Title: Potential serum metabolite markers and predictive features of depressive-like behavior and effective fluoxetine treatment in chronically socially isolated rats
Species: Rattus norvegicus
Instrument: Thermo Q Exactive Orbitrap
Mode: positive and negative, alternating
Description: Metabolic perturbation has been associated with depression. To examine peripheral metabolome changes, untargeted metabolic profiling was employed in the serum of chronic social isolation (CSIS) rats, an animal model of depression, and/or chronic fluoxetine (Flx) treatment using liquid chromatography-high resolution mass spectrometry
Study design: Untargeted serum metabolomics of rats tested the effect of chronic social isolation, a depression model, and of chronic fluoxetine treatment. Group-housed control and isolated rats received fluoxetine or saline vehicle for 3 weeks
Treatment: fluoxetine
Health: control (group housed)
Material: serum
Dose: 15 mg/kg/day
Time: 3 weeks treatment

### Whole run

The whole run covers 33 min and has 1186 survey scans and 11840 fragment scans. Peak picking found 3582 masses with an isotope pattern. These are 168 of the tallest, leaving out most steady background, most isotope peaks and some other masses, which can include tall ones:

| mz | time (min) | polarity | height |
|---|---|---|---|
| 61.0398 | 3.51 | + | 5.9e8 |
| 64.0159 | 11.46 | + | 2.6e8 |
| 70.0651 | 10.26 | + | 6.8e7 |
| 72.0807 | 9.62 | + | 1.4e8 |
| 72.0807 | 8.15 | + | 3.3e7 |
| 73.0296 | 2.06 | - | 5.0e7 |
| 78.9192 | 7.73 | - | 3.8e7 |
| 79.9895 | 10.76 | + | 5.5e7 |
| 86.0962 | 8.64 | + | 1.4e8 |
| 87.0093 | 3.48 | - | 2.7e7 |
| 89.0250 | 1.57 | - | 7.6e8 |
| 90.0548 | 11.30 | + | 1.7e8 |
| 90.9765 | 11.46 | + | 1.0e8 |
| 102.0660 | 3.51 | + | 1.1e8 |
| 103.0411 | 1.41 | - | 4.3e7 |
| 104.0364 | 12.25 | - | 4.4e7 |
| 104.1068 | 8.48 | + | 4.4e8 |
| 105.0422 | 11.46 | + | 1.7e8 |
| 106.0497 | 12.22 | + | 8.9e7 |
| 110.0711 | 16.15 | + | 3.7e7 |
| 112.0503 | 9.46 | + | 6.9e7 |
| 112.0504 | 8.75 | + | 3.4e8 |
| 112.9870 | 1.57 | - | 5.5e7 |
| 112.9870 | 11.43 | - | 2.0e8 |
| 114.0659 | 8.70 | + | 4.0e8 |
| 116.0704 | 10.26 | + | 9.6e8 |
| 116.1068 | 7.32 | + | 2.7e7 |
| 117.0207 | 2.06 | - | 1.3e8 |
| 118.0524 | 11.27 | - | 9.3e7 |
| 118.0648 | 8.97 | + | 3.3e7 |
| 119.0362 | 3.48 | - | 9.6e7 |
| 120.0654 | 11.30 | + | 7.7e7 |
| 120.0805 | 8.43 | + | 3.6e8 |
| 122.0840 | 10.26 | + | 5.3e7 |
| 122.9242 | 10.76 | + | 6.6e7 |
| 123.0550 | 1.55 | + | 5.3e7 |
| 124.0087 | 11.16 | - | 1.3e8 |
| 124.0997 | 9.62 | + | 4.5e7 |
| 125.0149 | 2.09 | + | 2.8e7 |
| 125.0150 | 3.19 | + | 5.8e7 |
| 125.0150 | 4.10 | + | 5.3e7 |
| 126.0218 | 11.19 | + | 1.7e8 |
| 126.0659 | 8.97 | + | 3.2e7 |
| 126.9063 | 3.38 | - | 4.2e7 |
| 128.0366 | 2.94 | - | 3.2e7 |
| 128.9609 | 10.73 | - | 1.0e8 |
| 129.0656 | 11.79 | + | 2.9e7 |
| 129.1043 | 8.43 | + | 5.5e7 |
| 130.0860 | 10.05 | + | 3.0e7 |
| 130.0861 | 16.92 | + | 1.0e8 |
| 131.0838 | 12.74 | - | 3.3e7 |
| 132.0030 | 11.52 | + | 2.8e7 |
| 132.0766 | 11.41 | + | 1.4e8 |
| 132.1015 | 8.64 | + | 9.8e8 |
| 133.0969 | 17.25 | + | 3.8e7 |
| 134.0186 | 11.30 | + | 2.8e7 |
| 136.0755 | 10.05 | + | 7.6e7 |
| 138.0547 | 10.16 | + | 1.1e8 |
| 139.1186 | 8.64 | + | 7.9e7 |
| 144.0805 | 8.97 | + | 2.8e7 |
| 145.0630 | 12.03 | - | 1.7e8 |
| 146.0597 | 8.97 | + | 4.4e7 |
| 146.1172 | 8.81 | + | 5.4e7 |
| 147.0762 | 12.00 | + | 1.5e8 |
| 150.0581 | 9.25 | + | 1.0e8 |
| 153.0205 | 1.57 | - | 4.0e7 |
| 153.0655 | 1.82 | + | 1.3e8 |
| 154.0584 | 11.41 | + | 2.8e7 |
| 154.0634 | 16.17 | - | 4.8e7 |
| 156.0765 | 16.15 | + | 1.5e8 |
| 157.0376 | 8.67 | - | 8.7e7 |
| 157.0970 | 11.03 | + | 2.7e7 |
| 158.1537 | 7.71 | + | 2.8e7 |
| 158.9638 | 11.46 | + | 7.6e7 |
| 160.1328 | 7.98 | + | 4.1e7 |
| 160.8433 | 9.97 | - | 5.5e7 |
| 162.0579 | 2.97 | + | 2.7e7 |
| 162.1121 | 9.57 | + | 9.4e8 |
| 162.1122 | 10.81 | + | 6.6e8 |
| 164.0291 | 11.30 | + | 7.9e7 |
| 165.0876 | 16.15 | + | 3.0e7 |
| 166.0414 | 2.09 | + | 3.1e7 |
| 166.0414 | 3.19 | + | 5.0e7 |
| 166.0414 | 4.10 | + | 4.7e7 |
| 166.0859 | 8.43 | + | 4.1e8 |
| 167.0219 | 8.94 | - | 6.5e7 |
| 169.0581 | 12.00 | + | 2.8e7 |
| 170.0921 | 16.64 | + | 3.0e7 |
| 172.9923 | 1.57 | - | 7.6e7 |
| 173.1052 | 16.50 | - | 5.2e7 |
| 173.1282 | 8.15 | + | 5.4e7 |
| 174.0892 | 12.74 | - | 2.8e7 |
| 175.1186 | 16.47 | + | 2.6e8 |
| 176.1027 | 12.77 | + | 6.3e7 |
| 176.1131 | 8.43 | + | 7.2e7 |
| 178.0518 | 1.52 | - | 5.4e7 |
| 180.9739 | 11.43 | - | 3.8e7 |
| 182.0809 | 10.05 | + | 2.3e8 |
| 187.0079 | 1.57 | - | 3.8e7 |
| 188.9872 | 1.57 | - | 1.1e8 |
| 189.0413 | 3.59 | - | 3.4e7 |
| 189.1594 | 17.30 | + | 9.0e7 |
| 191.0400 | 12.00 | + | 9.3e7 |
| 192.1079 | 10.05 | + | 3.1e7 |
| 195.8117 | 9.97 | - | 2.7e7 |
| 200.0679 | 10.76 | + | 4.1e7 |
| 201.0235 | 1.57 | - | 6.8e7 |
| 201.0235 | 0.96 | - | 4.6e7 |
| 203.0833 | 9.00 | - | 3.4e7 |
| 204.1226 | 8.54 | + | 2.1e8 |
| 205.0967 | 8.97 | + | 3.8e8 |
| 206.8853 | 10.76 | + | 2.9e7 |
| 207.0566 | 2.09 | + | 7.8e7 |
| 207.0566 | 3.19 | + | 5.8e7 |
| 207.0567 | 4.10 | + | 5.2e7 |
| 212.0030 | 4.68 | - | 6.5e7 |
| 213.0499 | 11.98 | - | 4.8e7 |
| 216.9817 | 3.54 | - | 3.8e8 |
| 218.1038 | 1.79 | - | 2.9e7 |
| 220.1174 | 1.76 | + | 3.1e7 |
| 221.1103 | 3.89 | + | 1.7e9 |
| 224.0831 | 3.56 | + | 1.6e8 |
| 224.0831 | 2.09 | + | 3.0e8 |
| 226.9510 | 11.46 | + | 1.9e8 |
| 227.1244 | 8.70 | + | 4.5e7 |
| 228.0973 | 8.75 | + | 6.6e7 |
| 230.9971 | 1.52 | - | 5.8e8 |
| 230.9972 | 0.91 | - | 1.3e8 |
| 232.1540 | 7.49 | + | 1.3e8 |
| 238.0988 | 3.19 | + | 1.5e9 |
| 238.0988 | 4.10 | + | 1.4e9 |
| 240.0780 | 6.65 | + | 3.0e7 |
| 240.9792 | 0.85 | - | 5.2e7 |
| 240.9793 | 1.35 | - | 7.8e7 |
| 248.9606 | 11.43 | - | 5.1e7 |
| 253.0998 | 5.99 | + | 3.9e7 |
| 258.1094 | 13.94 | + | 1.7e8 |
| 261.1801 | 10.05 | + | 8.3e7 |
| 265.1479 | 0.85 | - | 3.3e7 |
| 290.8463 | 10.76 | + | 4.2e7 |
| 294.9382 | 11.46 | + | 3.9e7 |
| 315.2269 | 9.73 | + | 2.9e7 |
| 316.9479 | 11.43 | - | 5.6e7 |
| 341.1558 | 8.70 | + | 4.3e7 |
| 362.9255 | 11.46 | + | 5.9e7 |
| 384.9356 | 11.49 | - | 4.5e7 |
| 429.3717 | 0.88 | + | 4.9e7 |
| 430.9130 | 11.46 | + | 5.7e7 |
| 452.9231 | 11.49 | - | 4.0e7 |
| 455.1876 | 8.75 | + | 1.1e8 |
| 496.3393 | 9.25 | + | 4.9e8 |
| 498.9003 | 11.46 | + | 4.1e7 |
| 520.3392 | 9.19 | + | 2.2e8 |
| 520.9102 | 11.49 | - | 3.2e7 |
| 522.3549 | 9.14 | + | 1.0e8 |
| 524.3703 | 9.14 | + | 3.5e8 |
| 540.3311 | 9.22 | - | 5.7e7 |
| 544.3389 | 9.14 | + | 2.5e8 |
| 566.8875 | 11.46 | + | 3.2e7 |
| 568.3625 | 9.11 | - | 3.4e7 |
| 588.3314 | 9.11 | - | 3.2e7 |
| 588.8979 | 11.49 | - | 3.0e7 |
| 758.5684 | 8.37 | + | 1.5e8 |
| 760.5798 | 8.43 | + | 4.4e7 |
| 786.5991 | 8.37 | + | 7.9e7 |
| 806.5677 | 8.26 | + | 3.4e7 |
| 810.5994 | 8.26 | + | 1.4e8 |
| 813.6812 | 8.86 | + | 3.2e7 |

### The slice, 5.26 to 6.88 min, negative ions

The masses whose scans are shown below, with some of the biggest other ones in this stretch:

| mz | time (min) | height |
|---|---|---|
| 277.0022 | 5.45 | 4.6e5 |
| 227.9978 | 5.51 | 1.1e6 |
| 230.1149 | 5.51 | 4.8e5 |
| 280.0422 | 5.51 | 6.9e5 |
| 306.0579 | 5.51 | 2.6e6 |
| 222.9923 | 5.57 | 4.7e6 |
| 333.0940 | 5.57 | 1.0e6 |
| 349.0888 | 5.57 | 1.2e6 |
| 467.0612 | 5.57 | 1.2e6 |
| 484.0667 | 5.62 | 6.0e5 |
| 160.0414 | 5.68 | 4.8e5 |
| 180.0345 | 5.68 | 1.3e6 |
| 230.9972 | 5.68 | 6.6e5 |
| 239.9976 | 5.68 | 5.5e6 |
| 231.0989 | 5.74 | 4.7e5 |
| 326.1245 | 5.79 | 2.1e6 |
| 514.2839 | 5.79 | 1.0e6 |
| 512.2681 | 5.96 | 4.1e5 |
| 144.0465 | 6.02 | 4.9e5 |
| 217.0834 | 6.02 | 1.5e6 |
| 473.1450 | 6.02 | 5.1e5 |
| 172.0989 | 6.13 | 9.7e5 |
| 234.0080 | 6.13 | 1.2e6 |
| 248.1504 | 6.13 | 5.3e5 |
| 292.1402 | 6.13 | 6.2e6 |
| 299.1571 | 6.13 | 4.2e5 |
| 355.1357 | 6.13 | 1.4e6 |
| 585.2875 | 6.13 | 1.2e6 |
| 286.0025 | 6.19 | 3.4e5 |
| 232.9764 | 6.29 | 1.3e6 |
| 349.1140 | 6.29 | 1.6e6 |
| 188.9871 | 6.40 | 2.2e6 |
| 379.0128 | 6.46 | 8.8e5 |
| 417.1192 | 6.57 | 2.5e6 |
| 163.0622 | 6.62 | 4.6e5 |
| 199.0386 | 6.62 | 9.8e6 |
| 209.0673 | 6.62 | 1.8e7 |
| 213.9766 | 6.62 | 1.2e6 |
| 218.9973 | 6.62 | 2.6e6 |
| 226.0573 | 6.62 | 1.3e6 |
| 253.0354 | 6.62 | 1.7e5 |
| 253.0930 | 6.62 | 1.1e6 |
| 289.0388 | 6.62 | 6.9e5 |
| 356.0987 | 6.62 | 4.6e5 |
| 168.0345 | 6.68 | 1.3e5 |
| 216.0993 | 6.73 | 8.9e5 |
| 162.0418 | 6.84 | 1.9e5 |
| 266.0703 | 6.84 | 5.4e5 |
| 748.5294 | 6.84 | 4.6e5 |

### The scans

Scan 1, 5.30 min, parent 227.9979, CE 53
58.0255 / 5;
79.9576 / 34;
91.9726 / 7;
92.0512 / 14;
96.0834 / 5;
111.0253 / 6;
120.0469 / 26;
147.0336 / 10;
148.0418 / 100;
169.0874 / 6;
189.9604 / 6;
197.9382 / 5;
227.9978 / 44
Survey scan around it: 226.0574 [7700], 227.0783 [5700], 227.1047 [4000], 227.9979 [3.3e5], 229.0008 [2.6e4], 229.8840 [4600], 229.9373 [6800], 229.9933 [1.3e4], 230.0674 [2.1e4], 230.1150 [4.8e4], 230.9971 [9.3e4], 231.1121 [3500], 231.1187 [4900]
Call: Mass differences fit SO3 to 148.0418.

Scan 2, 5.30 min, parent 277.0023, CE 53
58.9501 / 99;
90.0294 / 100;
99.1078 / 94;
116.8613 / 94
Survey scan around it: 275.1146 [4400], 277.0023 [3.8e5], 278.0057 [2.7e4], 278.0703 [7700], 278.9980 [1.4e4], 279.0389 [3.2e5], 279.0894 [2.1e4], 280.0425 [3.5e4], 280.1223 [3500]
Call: Tentative composition C9H9O8S-. A better scan would help confirm this. Some main peaks are unassigned, so the spectrum may be mixed.

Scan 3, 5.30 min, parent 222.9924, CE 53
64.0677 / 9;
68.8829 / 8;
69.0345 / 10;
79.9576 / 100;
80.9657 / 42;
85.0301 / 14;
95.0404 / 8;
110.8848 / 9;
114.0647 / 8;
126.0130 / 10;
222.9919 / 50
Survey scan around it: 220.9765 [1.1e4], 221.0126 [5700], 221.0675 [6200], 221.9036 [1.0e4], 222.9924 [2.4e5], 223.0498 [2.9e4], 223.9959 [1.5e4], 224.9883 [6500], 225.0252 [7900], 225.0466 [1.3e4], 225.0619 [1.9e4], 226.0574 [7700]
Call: Tentative composition C6H7O7S-. (p = 0.78).
Candidates for C6H8O7S [M-H]-, with the chance of each: 0.05 2-(1-sulfopropylidene)propanedioic acid, CCC(=C(C(=O)O)C(=O)O)S(=O)(=O)O; 0.03 2-(2-sulfoethyl)but-2-enedioic acid, O=C(O)C=C(CCS(=O)(=O)O)C(=O)O; 0.03 6-formyloxy-3-hydroxy-3,4-dihydro-2H-pyran-4-sulfonic acid, O=COC1=CC(S(=O)(=O)O)C(O)CO1; 0.89 not listed
Fragment ions: 69.0345: C4H5O-; 80.9657: HO3S-; 85.0301: C4H5O2-; 222.9919: C6H7O7S- precursor

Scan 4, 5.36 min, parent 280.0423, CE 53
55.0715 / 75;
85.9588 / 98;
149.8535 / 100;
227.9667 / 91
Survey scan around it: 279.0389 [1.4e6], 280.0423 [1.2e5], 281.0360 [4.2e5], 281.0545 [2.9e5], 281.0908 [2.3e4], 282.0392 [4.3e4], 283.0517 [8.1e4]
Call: Likely inorganic or metal-containing ion. (p = 0.65)

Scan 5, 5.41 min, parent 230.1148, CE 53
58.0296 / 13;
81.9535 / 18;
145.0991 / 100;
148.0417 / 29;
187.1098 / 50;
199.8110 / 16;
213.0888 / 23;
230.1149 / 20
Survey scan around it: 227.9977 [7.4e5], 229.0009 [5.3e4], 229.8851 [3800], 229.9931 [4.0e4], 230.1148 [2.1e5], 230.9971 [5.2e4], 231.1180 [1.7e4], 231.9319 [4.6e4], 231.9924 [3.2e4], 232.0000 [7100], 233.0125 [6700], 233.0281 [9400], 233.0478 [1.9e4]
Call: [M-H]- of C9H17N3O4; best candidate, uncertain: N-acetylhomocitrulline, CC(=O)NC(CCCCNC(N)=O)C(=O)O. (p = 0.65).
Candidates for C9H17N3O4 [M-H]-, with the chance of each: 0.65 N-acetylhomocitrulline, CC(=O)NC(CCCCNC(N)=O)C(=O)O; 0.35 not listed
Fragment ions: 58.0296: C2H4NO-; 145.0991: C6H13N2O2- (loss of C3H3NO2); 148.0417: C8H6NO2-; 187.1098: C8H15N2O3- (loss of HNCO); 213.0888: C9H13N2O4- (loss of NH3); 230.1149: C9H16N3O4- precursor

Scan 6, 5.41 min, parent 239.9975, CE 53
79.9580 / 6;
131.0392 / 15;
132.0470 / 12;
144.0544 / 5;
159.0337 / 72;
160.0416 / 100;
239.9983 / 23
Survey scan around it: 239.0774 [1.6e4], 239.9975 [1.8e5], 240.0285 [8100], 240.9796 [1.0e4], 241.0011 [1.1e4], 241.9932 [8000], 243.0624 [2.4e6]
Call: Tentative composition C9H6NO5S-. (p = 0.81).
Fragment ions: 159.0337: C9H5NO2-•; 160.0416: C9H6NO2- (loss of SO3); 239.9983: C9H6NO5S- precursor

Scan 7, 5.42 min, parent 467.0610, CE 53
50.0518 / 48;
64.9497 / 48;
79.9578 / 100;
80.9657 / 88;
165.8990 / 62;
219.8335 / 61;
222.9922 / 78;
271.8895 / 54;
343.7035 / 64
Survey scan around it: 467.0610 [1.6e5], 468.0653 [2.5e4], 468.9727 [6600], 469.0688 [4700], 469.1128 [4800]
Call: Likely inorganic or metal-containing ion. (p = 0.65)

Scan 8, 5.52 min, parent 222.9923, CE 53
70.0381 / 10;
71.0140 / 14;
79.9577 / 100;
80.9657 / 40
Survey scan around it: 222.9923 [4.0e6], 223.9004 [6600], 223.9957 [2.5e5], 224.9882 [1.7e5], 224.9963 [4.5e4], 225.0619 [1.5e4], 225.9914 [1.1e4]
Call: Likely inorganic or metal-containing ion. (p = 0.80)

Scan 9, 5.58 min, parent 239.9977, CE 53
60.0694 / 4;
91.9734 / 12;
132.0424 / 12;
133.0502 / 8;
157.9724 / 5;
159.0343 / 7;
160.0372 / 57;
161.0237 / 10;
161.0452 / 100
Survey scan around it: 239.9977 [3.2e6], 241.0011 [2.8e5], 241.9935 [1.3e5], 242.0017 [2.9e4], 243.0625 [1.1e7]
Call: Tentative composition C9H6NO5S-. A better scan would help confirm this. Some main peaks are unassigned, so the spectrum may be mixed.

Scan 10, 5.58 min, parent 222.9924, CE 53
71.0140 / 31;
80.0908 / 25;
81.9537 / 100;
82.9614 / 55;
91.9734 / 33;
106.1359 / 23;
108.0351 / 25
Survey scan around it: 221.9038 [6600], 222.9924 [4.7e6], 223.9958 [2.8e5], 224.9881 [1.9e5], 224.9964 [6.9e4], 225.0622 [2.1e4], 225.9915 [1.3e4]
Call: Likely inorganic or metal-containing ion. A better scan would help confirm this. (p = 0.78)

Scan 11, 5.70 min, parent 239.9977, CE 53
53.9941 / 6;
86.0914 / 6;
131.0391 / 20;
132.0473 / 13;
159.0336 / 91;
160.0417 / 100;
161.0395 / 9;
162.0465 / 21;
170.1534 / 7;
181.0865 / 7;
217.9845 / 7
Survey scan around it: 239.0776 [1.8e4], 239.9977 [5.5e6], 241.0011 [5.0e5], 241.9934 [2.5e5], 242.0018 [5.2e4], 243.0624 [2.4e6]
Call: Tentative composition C9H6NO5S-. (p = 0.81).
Fragment ions: 131.0391: C8H5NO-•; 159.0336: C9H5NO2-•; 160.0417: C9H6NO2- (loss of SO3)

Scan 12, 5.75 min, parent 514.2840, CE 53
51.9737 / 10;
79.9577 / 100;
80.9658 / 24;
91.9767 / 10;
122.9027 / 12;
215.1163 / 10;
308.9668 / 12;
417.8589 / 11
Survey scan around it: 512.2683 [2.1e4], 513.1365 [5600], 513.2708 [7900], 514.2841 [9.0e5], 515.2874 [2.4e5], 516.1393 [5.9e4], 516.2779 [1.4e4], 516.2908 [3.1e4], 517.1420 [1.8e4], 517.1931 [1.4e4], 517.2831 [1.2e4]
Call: [M-H]- of C26H45NO7S; probably Taurocholic acid, CC(CCC(=O)NCCS(=O)(=O)O)C1CCC2C3C(O)CC4CC(O)CCC4(C)C3CC(O)C12C or a near isomer. (p = 0.78).
Candidates for C26H45NO7S [M-H]-, with the chance of each: 0.13 Taurocholic acid, CC(CCC(=O)NCCS(=O)(=O)O)C1CCC2C3C(O)CC4CC(O)CCC4(C)C3CC(O)C12C; 0.10 taurohyocholic acid, CC(CCC(=O)NCCS(=O)(=O)O)C1CCC2C3C(O)C(O)C4CC(O)CCC4(C)C3CCC12C; 0.08 CC(CCC(=O)NCCS(=O)(=O)O)C1CCC2C3(O)CCC4CC(O)CCC4(C)C3CC(O)C12C; 0.07 CC(CCC(=O)C(CN)S(=O)(=O)O)C1CCC2C3C(O)CC4CC(O)CCC4(C)C3CC(O)C12C; 0.06 CC(CCC(=O)NCCS(=O)(=O)O)C1C(O)CC2C3C(O)CC4CC(O)CCC4(C)C3CCC21C; 0.56 not listed
Fragment ions: 80.9658: HO3S-

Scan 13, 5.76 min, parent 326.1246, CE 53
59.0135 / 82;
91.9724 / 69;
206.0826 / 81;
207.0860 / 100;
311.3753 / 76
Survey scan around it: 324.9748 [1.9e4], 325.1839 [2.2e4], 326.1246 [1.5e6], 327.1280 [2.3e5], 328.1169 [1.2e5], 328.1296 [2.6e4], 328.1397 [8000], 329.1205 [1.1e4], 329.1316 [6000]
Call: Tentative composition C15H20NO7-. A better scan would help confirm this.

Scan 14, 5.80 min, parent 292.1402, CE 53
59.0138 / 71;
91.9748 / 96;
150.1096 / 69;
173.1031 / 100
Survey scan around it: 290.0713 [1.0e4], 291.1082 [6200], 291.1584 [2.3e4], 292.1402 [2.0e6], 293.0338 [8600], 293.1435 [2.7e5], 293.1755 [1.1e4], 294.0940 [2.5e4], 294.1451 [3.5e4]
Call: Tentative composition C12H22NO7-. A better scan would help confirm this.

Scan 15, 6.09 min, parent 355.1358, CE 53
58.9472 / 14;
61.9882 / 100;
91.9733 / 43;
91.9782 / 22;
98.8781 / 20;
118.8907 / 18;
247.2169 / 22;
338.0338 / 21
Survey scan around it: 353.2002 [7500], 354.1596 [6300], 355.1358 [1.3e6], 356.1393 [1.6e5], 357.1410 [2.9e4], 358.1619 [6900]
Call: This mass peaks at the same time as that of scan 14, and the two masses fit one molecule, C12H23NO7, as [M-H]- there and [M+NO3]- here. Without that clue: Ranked ion formulas (unconfirmed): C13H27N2O5S2-, score 0.36.

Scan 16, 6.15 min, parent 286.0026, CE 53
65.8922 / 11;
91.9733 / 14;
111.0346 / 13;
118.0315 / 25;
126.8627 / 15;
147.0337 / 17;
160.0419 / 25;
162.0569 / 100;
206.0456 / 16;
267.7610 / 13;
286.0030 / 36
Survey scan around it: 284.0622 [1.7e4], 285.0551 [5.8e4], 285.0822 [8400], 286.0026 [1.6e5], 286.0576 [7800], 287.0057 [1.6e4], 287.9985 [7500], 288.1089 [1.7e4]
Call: Ion formula C10H8NO7S-; adduct and structure open. (p = 0.92).
Fragment ions: 147.0337: C8H5NO2-•; 160.0419: C9H6NO2-; 162.0569: C9H8NO2-; 206.0456: C10H8NO4- (loss of SO3); 286.0030: C10H8NO7S- precursor

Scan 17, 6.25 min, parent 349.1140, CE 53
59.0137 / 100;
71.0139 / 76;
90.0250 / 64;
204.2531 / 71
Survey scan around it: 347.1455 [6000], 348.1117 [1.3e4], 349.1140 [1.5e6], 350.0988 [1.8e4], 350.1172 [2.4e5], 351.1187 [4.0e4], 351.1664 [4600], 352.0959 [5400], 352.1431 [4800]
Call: Tentative composition C14H21O10-. A better scan would help confirm this. (p = 0.80).
Candidates for C14H22O10 [M-H]-, with the chance of each: 0.17 CC(=O)OCC1OC=CC(OC2OC(CO)C(O)C(O)C2O)C1O; 0.83 not listed
Fragment ions: 59.0137: C2H3O2-; 71.0139: C3H3O2-

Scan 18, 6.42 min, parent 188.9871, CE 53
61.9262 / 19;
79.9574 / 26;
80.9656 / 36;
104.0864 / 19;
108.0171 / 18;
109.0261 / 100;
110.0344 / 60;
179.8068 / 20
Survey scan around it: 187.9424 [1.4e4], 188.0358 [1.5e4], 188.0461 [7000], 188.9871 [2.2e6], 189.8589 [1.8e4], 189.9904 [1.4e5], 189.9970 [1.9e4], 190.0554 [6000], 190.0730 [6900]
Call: Ion C6H5O5S-, likely [M-H]- of C6H6O5S; structure open. Some main peaks are unassigned, so the spectrum may be mixed.

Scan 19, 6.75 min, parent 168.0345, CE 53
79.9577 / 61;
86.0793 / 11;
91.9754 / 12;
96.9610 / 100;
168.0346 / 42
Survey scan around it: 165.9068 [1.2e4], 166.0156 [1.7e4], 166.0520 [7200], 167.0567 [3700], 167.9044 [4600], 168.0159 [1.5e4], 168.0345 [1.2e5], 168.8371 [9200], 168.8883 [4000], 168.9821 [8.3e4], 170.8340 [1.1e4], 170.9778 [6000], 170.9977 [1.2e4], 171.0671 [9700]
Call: Tentative composition C4H10NO4S-. (p = 0.71).
Fragment ions: 96.9610: HO4S- (loss of C4H9N); 168.0346: C4H10NO4S- precursor

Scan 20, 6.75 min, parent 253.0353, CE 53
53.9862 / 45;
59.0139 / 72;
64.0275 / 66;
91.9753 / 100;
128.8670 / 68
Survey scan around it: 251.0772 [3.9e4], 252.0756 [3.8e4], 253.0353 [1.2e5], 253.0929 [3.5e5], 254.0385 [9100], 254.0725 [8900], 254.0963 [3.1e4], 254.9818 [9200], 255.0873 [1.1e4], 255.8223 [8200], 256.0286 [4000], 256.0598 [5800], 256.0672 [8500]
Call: Likely inorganic or metal-containing ion. (p = 0.65) The spectrum may be mixed.

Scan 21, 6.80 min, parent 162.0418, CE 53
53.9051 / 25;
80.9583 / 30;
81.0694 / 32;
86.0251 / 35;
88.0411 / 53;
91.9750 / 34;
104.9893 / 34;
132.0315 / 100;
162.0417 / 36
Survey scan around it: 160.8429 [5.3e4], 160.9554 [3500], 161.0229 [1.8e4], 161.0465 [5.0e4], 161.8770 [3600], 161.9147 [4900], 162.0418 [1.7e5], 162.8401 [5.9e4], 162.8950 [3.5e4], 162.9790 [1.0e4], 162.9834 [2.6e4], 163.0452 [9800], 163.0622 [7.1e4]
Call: Tentative composition C6H4N5O-. Some main peaks are unassigned, so the spectrum may be mixed.

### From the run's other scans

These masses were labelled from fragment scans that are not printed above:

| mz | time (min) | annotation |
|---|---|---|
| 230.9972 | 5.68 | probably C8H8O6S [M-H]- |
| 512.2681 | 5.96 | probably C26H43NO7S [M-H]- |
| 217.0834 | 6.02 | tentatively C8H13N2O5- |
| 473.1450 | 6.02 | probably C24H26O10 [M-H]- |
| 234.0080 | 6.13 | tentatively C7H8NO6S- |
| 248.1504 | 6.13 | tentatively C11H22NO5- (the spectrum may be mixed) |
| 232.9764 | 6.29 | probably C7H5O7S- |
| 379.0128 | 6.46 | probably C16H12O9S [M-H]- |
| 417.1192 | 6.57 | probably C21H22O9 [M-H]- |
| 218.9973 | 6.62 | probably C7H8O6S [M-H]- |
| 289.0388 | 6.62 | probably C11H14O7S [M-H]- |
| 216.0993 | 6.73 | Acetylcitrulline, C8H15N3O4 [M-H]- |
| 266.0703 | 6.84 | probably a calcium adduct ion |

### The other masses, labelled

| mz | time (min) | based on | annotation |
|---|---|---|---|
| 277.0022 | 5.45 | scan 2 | tentatively C9H9O8S- (the spectrum may be mixed) |
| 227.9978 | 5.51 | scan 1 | unknown |
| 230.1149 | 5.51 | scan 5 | tentatively N-acetylhomocitrulline, C9H17N3O4 [M-H]- |
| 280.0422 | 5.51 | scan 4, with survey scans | probably an isotope peak of 279.0390 |
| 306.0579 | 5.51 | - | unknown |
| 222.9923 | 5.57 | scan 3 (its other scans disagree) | tentatively C6H7O7S- |
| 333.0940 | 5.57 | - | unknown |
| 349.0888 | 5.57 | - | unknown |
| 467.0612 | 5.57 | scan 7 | probably an inorganic or metal-containing ion |
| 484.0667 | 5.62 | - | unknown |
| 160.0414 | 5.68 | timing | probably an in-source fragment of the molecule that gives 239.9976 (tentatively C9H6NO5S-) |
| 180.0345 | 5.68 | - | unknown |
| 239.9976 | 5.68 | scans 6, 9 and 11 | tentatively C9H6NO5S- |
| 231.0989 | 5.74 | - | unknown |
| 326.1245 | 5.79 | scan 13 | tentatively C15H20NO7- |
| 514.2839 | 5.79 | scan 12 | likely Taurocholic acid or an isomer, C26H45NO7S [M-H]- |
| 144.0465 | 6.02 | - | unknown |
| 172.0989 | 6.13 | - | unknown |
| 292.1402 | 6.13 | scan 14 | tentatively C12H22NO7-, which with 355.1357 and 585.2875 fits [M-H]- of C12H23NO7 |
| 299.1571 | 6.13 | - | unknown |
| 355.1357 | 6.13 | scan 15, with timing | probably [M+NO3]- of the molecule that gives 292.1402 (tentatively C12H23NO7) |
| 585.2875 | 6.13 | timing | probably [2M-H]- of the molecule that gives 292.1402 (tentatively C12H23NO7) |
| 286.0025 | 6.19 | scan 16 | C10H8NO7S- |
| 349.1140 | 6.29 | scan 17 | tentatively C14H21O10- |
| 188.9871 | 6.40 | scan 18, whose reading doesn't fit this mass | unknown |
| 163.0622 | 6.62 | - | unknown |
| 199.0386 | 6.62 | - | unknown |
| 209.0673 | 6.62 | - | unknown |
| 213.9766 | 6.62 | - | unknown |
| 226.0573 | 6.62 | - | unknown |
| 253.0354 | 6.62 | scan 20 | probably an inorganic or metal-containing ion |
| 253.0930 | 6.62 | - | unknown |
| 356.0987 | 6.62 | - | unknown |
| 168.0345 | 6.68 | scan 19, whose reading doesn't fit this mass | unknown |
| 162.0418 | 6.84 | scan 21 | tentatively C6H4N5O- (the spectrum may be mixed) |
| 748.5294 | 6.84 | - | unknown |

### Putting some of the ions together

- At 6.13 min, 3 masses probably come from one molecule, C12H23NO7: 292.1402 [M-H]-, 355.1357 [M+NO3]- and 585.2875 [2M-H]-.